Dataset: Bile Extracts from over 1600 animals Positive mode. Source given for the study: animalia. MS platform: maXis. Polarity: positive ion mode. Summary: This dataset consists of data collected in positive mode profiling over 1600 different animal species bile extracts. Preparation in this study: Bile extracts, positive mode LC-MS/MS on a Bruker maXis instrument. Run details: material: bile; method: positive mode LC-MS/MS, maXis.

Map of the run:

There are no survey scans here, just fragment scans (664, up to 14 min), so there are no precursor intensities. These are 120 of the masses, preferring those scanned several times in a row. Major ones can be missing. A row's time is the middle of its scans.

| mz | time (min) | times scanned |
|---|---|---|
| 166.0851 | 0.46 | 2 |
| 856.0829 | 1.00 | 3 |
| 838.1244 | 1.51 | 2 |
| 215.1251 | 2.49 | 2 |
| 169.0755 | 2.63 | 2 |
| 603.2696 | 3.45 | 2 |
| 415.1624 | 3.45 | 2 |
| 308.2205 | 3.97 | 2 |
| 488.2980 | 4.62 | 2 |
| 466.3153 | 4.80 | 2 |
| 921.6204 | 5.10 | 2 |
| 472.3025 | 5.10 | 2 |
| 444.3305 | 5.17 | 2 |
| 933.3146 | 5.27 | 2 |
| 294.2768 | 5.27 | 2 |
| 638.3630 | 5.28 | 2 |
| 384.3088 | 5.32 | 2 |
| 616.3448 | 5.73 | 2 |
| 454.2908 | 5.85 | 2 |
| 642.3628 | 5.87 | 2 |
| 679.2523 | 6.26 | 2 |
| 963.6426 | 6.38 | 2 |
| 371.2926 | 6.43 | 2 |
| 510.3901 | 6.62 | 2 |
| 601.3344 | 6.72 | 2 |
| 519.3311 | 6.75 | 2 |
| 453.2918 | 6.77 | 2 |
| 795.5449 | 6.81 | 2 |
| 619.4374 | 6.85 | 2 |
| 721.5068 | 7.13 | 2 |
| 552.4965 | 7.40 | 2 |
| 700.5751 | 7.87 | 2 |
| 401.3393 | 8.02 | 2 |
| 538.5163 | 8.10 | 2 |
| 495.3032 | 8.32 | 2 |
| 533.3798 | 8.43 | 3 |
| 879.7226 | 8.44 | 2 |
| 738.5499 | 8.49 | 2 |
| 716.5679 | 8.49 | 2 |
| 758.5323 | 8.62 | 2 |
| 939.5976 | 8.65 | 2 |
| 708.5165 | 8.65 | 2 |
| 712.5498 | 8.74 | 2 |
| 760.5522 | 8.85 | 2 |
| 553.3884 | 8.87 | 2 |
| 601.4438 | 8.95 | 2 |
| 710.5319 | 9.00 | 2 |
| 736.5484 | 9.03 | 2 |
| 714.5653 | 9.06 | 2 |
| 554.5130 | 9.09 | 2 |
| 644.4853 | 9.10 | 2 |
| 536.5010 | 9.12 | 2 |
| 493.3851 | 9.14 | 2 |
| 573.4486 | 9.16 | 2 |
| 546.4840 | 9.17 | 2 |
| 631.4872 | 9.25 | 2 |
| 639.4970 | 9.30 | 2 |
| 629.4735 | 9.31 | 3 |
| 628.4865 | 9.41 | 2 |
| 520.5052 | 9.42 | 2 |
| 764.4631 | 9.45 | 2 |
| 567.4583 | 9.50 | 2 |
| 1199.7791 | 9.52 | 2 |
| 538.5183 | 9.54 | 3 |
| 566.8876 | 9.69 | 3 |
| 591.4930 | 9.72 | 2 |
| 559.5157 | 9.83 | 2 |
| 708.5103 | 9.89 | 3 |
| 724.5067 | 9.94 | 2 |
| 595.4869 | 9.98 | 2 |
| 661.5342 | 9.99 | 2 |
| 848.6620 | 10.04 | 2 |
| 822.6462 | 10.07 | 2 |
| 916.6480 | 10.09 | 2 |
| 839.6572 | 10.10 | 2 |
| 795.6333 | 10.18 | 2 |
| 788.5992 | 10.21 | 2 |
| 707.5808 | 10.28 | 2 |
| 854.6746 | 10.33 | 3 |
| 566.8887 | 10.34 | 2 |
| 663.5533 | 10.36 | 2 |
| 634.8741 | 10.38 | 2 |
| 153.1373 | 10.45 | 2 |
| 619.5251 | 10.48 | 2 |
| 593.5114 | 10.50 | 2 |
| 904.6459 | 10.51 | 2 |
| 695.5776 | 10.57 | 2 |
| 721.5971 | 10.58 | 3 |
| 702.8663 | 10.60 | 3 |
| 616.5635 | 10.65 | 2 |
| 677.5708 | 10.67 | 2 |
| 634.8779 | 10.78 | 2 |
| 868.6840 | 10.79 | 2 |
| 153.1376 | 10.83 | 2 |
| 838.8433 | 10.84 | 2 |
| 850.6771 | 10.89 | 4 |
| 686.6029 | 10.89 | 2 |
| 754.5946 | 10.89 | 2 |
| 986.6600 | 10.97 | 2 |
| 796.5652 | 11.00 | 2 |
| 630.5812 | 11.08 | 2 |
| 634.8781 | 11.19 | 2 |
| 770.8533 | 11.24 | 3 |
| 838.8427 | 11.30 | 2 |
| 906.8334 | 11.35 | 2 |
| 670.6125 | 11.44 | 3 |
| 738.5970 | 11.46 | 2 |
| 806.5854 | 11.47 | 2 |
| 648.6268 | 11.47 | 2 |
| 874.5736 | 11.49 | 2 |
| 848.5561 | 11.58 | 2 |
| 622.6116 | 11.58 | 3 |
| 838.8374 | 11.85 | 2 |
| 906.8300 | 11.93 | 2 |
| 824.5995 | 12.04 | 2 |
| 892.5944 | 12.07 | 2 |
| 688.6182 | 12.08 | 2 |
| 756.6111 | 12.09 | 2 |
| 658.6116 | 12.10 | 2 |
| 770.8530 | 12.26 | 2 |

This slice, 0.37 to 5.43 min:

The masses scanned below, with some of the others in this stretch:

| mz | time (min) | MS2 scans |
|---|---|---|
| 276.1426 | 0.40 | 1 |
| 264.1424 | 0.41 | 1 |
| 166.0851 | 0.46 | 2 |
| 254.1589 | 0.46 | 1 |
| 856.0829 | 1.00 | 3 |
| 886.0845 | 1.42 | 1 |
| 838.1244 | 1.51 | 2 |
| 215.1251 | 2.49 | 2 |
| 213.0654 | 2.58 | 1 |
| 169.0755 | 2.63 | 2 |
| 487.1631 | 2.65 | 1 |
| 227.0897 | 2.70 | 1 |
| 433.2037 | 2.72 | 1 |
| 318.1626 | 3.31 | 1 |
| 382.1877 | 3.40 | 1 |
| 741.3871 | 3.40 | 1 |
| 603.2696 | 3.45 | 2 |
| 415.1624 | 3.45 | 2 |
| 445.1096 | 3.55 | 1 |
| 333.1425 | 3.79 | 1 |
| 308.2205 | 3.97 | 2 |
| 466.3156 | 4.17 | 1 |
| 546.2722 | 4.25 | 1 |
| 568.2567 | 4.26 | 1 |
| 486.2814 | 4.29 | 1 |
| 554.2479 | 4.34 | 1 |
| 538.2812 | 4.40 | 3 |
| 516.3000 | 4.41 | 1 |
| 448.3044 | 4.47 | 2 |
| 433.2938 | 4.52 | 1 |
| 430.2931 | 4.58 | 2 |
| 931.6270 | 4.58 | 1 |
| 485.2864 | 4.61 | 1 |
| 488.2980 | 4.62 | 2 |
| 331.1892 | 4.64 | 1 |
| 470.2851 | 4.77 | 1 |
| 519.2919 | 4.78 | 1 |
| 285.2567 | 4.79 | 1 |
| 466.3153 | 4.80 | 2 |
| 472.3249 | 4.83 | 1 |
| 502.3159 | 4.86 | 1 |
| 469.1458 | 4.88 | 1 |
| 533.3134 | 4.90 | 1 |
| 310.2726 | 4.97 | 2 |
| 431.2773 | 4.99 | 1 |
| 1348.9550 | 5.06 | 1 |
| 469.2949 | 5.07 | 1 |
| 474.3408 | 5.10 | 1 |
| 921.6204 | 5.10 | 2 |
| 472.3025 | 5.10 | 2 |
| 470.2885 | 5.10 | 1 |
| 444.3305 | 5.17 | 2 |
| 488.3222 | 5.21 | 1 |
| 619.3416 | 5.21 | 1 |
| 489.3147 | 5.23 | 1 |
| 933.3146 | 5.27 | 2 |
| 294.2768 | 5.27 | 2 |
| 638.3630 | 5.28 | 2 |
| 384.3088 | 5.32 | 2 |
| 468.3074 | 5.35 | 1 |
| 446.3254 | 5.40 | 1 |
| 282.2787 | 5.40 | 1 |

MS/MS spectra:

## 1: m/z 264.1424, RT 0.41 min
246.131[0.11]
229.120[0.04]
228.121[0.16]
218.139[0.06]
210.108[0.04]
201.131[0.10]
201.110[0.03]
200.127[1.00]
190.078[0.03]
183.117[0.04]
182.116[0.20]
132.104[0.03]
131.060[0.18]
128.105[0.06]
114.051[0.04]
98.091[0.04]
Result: C11H22NO6+; most likely C11H21NO6 as [M+H]+. No structure assigned. Estimated probability 0.95. Likely class: Carboxylic acids and derivatives.
Peak formulas, by exact mass:
- 182.116: C10H16NO2+
- 200.127: C10H18NO3+ (CH2O2 + H2O lost)
- 218.139: C10H20NO4+ (CH2O2 lost)
- 228.121: C11H18NO4+ (2 H2O lost)
- 246.131: C11H20NO5+ (H2O lost)
Ranked candidates for C11H21NO6 [M+H]+:
- CC(C)CC(NCC(=O)C(O)C(O)CO)C(=O)O: 19%
- CC(C)CC(NCC1(O)OCC(O)C1O)C(=O)O (in silico): 16%
- something else: 65%

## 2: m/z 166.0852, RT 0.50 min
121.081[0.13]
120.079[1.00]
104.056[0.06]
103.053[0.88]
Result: Composition C9H12NO2+; not identified further. Estimated probability 1.00. Likely class: Carboxylic acids and derivatives.
Peak formulas, by exact mass:
- 103.053: C8H7+ (CH5NO2 lost)
- 120.079: C8H10N+ (CH2O2 lost)

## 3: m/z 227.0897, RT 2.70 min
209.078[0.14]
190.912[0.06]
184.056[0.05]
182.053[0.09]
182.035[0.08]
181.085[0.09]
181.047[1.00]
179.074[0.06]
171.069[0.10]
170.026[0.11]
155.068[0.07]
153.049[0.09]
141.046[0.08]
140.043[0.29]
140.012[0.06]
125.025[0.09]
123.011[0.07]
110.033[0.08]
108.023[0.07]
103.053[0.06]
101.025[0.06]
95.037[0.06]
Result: Tentative composition C11H15O5+. The call may need more than this one scan. Estimated probability 0.58.
Peak formulas, by exact mass:
- 103.053: C8H7+ (C3H8O5 lost)
- 181.047: C9H9O4+ (C2H6O lost)
- 181.085: C10H13O3+ (CH2O2 lost)
- 209.078: C11H13O4+ (H2O lost)
Ranked candidates for C11H14O5 [M+H]+:
- COc1cc(C(=O)CCO)cc(OC)c1O: 27%
- something else: 73%

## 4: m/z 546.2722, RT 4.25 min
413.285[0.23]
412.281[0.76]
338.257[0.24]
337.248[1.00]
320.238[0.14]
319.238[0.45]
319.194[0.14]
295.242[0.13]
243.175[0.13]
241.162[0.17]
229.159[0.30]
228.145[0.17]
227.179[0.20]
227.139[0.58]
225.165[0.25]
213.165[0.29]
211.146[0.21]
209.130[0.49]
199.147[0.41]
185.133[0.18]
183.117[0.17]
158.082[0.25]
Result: [M+H]+ of C26H43NO9S; a weak lead is CC(CCC(=O)NCC(=O)O)C1CCC2C3C(O)CC4CC(OS(=O)(=O)O)CCC4(C)C3CC(O)C12C or something close to it. Estimated probability 0.51. Likely class: Steroids and steroid derivatives.
Peak formulas, by exact mass:
- 158.082: C7H12NO3+
- 183.117: C14H15+
- 199.147: C15H19+
- 209.130: C16H17+
- 211.146: C16H19+
- 213.165: C13H25S+
- 225.165: C14H25S+
- 227.179: C17H23+
- 241.162: C14H25OS+
- 319.238: C24H31+
- 337.248: C24H33O+
Ranked candidates for C26H43NO9S [M+H]+:
- CC(CCC(=O)NCC(=O)O)C1CCC2C3C(O)CC4CC(OS(=O)(=O)O)CCC4(C)C3CC(O)C12C: 33%
- CC(CCC(=O)NCC(=O)O)C1CCC2C3C(OS(=O)(=O)O)CC4CC(O)CCC4(C)C3CC(O)C12C: 10%
- something else: 57%

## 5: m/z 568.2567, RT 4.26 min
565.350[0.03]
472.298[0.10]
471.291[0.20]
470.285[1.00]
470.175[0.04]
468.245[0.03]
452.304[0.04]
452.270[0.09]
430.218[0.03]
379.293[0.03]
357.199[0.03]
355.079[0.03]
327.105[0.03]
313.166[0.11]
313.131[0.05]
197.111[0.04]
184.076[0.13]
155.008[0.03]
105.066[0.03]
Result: Appears at about the same time as scan 4, and together they fit one molecule, C26H43NO9S, as [M+H]+ there and [M+Na]+ here. That would make the ion C26H43NNaO9S+.
Peak formulas, by exact mass:
- 313.131: C12H25O7S+
- 313.166: C13H29O6S+
- 470.285: C26H41NNaO5+ (H2O4S lost)
- 472.298: C26H43NNaO5+ (O4S lost)

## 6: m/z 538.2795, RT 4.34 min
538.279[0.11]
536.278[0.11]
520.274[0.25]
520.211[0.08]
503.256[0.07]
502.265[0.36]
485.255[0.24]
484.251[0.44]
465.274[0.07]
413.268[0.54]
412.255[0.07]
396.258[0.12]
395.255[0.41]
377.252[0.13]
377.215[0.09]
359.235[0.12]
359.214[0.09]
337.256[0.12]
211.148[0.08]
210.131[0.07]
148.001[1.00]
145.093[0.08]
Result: Taurocholic acid, CC(CCC(=O)NCCS(=O)(=O)O)C1CCC2C3C(O)CC4CC(O)CCC4(C)C3CC(O)C12C or a close isomer (C26H45NO7S, [M+Na]+). Estimated probability 0.93. Likely class: Steroids and steroid derivatives.
Peak formulas, by exact mass:
- 377.252: C19H37O7+ (C7H8NNaS lost)
- 538.279: C26H45NNaO7S+ (precursor)
Ranked candidates for C26H45NO7S [M+Na]+:
- Taurocholic acid, CC(CCC(=O)NCCS(=O)(=O)O)C1CCC2C3C(O)CC4CC(O)CCC4(C)C3CC(O)C12C: 48%
- CC(CCC(=O)NCCS(=O)(=O)O)C1CCC2C3(O)CCC4CC(O)CCC4(C)C3CC(O)C12C: 9%
- CC(CCC(=O)NCCS(=O)(=O)O)C1C(O)CC2C3C(O)CC4CC(O)CCC4(C)C3CCC21C: 6%
- CC(CCC(=O)NCCS(=O)(=O)O)C1CCC2C3CC(O)C4CC(O)CCC4(C)C3CC(O)C12C: 4%
- something else: 33%

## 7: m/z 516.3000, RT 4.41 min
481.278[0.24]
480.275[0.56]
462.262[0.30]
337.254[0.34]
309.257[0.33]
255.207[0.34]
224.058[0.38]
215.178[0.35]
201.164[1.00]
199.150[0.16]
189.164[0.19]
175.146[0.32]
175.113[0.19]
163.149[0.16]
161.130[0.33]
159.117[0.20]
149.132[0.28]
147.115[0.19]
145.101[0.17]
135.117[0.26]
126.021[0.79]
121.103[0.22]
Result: Appears at about the same time as scan 6, and the two masses fit one molecule, C26H45NO7S, as [M+Na]+ there and [M+H]+ here. Going by this scan only: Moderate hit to (((3a,7a,22S)-3,7,22-trihydroxy-24-oxocholan-24-yl)amino)ethanesulfonic acid, CC(CC(O)C(=O)NCCS(=O)(=O)O)C1CCC2C3C(O)CC4CC(O)CCC4(C)C3CCC12C; C26H45NO7S as [M+H]+. The formula is firmer than the structure.
Peak formulas, by exact mass:
- 126.021: C2H8NO3S+
- 135.117: C10H15+
- 145.101: C11H13+
- 147.115: C11H15+
- 149.132: C11H17+
- 175.113: C9H19OS+
- 175.146: C13H19+
- 189.164: C14H21+
- 199.150: C12H23S+
- 201.164: C15H21+
- 215.178: C16H23+
- 224.058: C7H14NO5S+

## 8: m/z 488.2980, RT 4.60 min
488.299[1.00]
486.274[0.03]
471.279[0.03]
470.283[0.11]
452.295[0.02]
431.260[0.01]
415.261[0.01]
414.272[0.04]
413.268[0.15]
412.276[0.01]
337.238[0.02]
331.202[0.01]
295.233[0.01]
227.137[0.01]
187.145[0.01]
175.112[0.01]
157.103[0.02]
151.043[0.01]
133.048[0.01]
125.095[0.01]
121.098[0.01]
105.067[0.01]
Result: [M+Na]+ of C26H43NO6; a weak lead is glycocholic acid, CC(CCC(=O)NCC(=O)O)C1CCC2C3C(O)CC4CC(O)CCC4(C)C3CC(O)C12C or something close to it. Estimated probability 0.59. Likely class: Steroids and steroid derivatives.
Peak formulas, by exact mass:
- 125.095: C8H13O+
- 133.048: C5H9O4+
- 331.202: C24H27O+
- 413.268: C26H37O4+
- 470.283: C26H41NNaO5+ (H2O lost)
- 488.299: C26H43NNaO6+ (precursor)

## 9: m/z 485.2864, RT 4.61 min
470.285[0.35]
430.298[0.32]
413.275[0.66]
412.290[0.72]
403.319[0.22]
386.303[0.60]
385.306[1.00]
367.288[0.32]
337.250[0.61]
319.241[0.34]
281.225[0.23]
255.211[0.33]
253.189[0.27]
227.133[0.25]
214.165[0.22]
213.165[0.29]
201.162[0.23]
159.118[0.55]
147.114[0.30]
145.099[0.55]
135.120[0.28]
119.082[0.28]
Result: Composition C27H42NaO6+; not identified further. Another ion of the same compound would help confirm this.

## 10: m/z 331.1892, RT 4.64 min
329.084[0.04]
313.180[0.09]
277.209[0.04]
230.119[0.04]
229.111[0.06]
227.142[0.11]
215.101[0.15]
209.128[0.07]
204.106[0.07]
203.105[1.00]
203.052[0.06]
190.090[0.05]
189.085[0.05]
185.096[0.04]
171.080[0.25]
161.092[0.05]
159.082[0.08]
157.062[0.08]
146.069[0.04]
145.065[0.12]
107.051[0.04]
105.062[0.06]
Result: C20H27O4+; most likely C20H26O4 as [M+H]+. No structure assigned. A better scan would help confirm this. Estimated probability 0.76.
Peak formulas, by exact mass:
- 171.080: C12H11O+ (C8H16O3 lost)
- 203.105: C13H15O2+ (C7H12O2 lost)
- 227.142: C16H19O+ (C4H8O3 lost)
- 313.180: C20H25O3+ (H2O lost)

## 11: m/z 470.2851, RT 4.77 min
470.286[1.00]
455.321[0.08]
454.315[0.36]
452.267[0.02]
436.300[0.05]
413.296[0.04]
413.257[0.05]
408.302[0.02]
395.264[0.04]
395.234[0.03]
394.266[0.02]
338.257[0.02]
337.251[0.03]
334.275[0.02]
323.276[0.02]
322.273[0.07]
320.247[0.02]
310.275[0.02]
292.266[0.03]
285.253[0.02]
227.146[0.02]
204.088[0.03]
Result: Tentative composition C26H41NNaO5+. A better scan would help confirm this.

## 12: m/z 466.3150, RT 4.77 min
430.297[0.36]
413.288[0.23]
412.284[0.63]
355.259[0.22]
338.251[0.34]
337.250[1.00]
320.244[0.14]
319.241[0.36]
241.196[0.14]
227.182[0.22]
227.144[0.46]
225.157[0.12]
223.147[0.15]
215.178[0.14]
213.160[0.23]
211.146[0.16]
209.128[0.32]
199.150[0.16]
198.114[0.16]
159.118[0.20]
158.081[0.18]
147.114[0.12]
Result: Likely glycocholic acid, CC(CCC(=O)NCC(=O)O)C1CCC2C3C(O)CC4CC(O)CCC4(C)C3CC(O)C12C (C26H43NO6, [M+H]+). Estimated probability 0.86. Likely class: Steroids and steroid derivatives.
Peak formulas, by exact mass:
- 158.081: C7H12NO3+ from *C(C)CCC(=O)NCC(=O)O
- 211.146: C16H19+
- 215.178: C16H23+
- 223.147: C17H19+
- 241.196: C18H25+
- 319.241: C24H31+
- 337.250: C24H33O+
- 355.259: C24H35O2+
- 412.284: C26H38NO3+ (3 H2O lost)
Ranked candidates for C26H43NO6 [M+H]+:
- glycocholic acid, CC(CCC(=O)NCC(=O)O)C1CCC2C3C(O)CC4CC(O)CCC4(C)C3CC(O)C12C: 86%
- something else: 14%

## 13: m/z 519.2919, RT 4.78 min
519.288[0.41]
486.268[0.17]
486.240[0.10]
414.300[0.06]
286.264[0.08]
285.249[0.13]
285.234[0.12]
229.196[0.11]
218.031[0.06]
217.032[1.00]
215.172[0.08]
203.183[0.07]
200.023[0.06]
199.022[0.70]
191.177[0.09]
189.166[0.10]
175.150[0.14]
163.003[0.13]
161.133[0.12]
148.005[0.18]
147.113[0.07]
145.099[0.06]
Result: C27H44NaO8+; most likely C27H44O8 as [M+Na]+. No structure assigned. Estimated probability 0.76. Likely class: Steroids and steroid derivatives.
Peak formulas, by exact mass:
- 199.022: C8H7O6+
- 519.288: C27H44NaO8+ (precursor)
Ranked candidates for C27H44O8 [M+Na]+:
- Pregnanediol glucuronide, CC(O)C1CCC2C3CCC4CC(OC5OC(C(=O)O)C(O)C(O)C5O)CCC4(C)C3CCC12C: 35%
- CC1CC2CC(OC3OC(C(=O)O)C(O)C(O)C3O)CCC2(C)C2CCC3(C)C(CCC3(C)O)C12: 4%
- CCC1CCC2C3CCC4CC(O)(OC5OC(C(=O)O)C(O)C(O)C5O)CCC4(C)C3CCC12C: 4%
- something else: 57%

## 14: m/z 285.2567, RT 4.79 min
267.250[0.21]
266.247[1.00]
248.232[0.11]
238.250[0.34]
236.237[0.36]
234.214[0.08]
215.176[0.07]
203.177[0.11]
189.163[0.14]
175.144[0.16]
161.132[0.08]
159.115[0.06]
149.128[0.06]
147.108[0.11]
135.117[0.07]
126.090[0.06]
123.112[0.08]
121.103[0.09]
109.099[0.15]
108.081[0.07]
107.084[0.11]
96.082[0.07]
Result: Composition C21H33+; not identified further. A better scan would help confirm this. Some main peaks are unassigned, so the spectrum may be mixed.

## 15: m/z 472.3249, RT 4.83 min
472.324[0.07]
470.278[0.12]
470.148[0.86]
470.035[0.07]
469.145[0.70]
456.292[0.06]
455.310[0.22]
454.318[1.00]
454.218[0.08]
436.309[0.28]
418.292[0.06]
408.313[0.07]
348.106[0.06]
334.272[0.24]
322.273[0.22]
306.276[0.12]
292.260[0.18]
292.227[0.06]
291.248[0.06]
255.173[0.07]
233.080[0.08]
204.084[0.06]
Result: Tentative composition C25H46NO7+.

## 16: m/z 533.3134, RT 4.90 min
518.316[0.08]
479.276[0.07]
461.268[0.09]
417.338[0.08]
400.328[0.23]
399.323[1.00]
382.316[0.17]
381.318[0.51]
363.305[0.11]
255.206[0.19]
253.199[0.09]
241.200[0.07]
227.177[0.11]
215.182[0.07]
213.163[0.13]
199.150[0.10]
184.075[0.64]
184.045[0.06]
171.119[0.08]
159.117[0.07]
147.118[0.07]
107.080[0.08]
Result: Low-mass fragments fit 159.117 C12H15+, 107.080 C3H11N2O2+. No confident formula. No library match.

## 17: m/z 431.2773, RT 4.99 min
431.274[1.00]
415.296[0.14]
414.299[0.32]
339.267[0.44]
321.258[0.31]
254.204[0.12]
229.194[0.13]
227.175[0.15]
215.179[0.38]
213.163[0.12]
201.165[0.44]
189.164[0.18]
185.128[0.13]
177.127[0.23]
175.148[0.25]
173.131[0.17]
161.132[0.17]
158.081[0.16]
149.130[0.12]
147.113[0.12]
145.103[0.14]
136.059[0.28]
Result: Tentative composition C24H40NaO5+. A better scan would help confirm this. Estimated probability 0.81.
Peak formulas, by exact mass:
- 161.132: C12H17+
- 173.131: C13H17+
- 175.148: C13H19+
- 177.127: C12H17O+
- 213.163: C16H21+
- 215.179: C16H23+
- 229.194: C17H25+
- 339.267: C24H35O+
- 431.274: C24H40NaO5+ (precursor)

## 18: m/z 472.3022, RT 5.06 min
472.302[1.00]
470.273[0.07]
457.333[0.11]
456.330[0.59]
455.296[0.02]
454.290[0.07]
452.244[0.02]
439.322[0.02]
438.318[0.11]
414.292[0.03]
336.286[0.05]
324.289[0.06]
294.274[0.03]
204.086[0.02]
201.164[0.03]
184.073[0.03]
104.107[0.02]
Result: Tentative composition C26H43NNaO5+. A better scan would help confirm this.

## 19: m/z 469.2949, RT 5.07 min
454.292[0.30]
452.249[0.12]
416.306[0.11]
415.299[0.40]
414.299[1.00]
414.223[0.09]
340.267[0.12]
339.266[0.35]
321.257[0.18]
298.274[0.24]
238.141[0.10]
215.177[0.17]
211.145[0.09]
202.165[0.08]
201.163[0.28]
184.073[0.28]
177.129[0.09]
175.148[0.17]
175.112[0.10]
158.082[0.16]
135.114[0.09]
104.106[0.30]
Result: Low-mass fragments fit 104.106 C5H14NO+. Often a marker: 104.106 (choline); isomers are possible. No confident formula. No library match.

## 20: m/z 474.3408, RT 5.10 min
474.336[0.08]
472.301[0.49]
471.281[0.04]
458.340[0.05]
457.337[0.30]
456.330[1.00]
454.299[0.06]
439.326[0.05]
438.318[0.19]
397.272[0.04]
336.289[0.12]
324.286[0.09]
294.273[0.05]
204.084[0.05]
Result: Neutral losses: H2O to 456.330, 2 H2O to 438.318. No confident formula. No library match.

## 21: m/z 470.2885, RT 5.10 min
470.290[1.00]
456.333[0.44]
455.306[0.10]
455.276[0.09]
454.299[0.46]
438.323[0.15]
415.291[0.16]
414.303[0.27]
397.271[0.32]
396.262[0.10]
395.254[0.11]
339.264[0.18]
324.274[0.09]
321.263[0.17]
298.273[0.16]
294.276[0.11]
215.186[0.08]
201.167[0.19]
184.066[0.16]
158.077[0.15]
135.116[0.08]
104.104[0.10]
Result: Neutral losses: C2H5NO2 to 395.254. Low-mass fragments fit 135.116 C10H15+. No confident formula. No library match.

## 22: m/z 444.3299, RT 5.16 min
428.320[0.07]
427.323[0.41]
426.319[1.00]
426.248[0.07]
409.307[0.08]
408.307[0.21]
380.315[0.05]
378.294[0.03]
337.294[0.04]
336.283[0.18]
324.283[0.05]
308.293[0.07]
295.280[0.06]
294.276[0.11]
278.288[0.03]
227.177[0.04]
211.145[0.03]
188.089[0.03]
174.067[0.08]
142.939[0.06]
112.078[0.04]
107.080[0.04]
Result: Tentative composition C24H46NO6+. Estimated probability 0.56.
Peak formulas, by exact mass:
- 294.276: C19H36NO+ (C5H10O5 lost)
- 308.293: C20H38NO+ (C4H8O5 lost)
- 380.315: C23H42NO3+ (CH2O2 + H2O lost)
- 408.307: C24H42NO4+ (2 H2O lost)
- 426.319: C24H44NO5+ (H2O lost)

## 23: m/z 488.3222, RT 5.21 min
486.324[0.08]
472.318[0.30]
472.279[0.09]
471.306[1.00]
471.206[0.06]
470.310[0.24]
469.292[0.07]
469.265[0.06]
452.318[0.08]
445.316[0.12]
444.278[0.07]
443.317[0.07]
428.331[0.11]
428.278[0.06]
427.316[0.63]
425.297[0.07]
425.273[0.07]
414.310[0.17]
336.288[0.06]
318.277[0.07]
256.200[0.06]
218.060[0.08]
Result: Neutral losses: H2O to 470.310, HNCO to 445.316. No confident formula. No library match.

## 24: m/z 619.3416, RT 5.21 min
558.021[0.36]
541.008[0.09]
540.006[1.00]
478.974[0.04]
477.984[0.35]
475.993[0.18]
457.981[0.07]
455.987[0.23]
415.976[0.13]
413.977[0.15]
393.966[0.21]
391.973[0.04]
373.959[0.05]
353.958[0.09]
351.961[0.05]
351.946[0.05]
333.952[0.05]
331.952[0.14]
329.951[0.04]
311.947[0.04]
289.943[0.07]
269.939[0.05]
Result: Tentative composition C32H52NaO10+. Another ion of the same compound would help confirm this. Some main peaks are unassigned, so the spectrum may be mixed.

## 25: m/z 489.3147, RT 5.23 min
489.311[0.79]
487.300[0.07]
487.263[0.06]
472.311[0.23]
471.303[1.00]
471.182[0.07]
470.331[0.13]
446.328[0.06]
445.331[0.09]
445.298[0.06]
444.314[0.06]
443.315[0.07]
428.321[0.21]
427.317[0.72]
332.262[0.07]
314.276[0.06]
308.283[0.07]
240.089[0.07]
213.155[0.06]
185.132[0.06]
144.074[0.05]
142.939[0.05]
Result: Neutral losses: H2O to 471.303. Ranked ion formulas (unconfirmed): C28H45N2O3S+ 0.11. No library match.

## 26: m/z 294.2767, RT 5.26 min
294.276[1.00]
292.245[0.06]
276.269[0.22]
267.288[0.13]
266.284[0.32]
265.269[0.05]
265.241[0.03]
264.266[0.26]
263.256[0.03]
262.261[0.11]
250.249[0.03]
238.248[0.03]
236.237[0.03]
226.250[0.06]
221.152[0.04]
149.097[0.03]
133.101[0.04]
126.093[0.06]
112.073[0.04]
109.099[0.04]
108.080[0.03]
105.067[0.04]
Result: Tentative composition C19H36NO+. Estimated probability 0.69.
Peak formulas, by exact mass:
- 108.080: C7H10N+ (C12H26O lost)
- 133.101: C10H13+
- 236.237: C16H30N+ (C3H6O lost)
- 264.266: C18H34N+ (CH2O lost)
- 266.284: C18H36N+ (CO lost)
- 276.269: C19H34N+ (H2O lost)
- 294.276: C19H36NO+ (precursor)

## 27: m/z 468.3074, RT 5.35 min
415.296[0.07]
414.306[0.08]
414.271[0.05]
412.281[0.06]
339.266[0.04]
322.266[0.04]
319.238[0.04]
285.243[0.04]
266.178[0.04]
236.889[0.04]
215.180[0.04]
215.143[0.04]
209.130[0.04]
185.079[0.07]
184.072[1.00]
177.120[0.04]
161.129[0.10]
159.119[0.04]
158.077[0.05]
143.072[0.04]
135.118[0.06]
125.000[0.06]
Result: No confident formula. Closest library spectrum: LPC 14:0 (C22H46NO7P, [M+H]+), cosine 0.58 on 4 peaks; too weak to name it.

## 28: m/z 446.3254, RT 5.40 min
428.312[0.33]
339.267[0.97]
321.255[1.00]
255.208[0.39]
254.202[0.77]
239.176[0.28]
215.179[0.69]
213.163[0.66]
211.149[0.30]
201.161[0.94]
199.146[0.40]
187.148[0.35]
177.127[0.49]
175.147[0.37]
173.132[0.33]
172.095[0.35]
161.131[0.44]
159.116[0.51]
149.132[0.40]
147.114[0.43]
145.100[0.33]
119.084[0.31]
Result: [M+H-H2O]+ of C27H45NO5; probably Alanine conjugated chenodeoxycholic acid, CC(NC(=O)CCC(C)C1CCC2C3C(O)CC4CC(O)CCC4(C)C3CCC12C)C(=O)O or a near isomer. Estimated probability 0.81. Likely class: Steroids and steroid derivatives.
Peak formulas, by exact mass:
- 119.084: C9H11+
- 145.100: C11H13+
- 149.132: C11H17+
- 159.116: C12H15+
- 161.131: C12H17+
- 172.095: C8H14NO3+
- 173.132: C13H17+
- 175.147: C13H19+
- 177.127: C12H17O+
- 187.148: C14H19+
- 199.146: C15H19+
- 201.161: C15H21+
- 213.163: C16H21+
- 215.179: C16H23+
- 239.176: C18H23+
- 255.208: C19H27+ (C8H17NO4 lost)
- 321.255: C24H33+
- 339.267: C24H35O+ (C3H9NO3 lost)
- 428.312: C27H42NO3+ (H2O lost)

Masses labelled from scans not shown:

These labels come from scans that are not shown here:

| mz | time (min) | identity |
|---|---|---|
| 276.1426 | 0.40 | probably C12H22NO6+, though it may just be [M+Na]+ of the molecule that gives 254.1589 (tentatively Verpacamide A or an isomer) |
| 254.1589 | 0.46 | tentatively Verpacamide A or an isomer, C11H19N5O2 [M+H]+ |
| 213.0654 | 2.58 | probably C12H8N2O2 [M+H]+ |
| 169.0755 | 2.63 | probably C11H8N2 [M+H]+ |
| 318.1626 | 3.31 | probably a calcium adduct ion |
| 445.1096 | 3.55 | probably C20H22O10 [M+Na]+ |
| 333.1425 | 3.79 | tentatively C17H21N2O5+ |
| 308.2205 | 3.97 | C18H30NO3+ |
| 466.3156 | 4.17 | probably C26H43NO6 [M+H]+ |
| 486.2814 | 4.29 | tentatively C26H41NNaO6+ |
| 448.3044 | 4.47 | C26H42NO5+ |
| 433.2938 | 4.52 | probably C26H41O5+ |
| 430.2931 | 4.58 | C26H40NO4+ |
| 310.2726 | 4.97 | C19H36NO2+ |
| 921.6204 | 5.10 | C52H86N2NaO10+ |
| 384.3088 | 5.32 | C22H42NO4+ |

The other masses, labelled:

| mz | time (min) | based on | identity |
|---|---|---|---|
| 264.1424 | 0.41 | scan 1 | probably C11H21NO6 [M+H]+ |
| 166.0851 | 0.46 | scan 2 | C9H12NO2+ |
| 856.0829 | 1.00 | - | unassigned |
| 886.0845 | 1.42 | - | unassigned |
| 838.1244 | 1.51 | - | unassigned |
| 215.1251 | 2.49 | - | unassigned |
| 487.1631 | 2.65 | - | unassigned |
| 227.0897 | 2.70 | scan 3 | tentatively C11H15O5+ |
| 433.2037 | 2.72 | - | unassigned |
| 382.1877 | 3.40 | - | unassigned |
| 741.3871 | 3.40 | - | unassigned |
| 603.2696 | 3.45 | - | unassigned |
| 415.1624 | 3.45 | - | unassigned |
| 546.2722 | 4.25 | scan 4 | tentatively CC(CCC(=O)NCC(=O)O)C1CCC2C3C(O)CC4CC(OS(=O)(=O)O)CCC4(C)C3CC(O)C12C or an isomer, C26H43NO9S [M+H]+ |
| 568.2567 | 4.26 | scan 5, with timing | probably [M+Na]+ of the molecule that gives 546.2722 (C26H43NO9S) |
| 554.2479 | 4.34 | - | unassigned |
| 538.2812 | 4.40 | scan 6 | Taurocholic acid or an isomer, C26H45NO7S [M+Na]+ |
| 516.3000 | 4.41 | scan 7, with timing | tentatively (((3a,7a,22S)-3,7,22-trihydroxy-24-oxocholan-24-yl)amino)ethanesulfonic acid or an isomer, C26H45NO7S [M+H]+, though it may just be [M+H]+ of the molecule that gives 538.2812 (Taurocholic acid or an isomer) |
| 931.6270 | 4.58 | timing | probably [2M+H]+ of the molecule that gives 488.2980 (tentatively glycocholic acid or an isomer) |
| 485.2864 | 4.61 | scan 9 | probably C27H42NaO6+ |
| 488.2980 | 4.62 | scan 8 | tentatively glycocholic acid or an isomer, C26H43NO6 [M+Na]+ |
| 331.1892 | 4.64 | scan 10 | probably C20H26O4 [M+H]+ |
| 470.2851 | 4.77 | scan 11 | tentatively C26H41NNaO5+ |
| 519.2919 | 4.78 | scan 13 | probably C27H44O8 [M+Na]+ |
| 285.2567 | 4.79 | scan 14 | probably C21H33+ (the spectrum may be mixed) |
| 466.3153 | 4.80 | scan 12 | likely glycocholic acid, C26H43NO6 [M+H]+ |
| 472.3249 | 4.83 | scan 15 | tentatively C25H46NO7+ |
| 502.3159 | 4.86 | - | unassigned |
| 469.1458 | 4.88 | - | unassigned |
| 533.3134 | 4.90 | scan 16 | unassigned |
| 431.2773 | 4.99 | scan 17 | tentatively C24H40NaO5+ |
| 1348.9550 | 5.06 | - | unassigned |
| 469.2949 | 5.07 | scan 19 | unassigned |
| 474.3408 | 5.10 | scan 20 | unassigned |
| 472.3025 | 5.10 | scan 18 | tentatively C26H43NNaO5+ |
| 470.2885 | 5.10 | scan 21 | unassigned |
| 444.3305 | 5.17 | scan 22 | tentatively C24H46NO6+ |
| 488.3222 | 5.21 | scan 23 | unassigned |
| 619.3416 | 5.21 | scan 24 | tentatively C32H52NaO10+ (the spectrum may be mixed) |
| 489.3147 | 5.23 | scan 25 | unassigned |
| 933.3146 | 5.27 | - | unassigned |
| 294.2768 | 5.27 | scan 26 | tentatively C19H36NO+ |
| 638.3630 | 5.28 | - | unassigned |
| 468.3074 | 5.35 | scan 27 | unassigned |
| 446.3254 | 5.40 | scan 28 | likely Alanine conjugated chenodeoxycholic acid or an isomer, C27H45NO5 [M+H-H2O]+ |
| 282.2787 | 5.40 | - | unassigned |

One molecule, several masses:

- At 4.25 min, 2 masses probably come from one molecule, tentatively CC(CCC(=O)NCC(=O)O)C1CCC2C3C(O)CC4CC(OS(=O)(=O)O)CCC4(C)C3CC(O)C12C or an isomer (C26H43NO9S): 546.2722 [M+H]+ and 568.2567 [M+Na]+.
- At 4.62 min, 2 masses probably come from one molecule, tentatively glycocholic acid or an isomer (C26H43NO6): 488.2980 [M+Na]+ and 931.6270 [2M+H]+.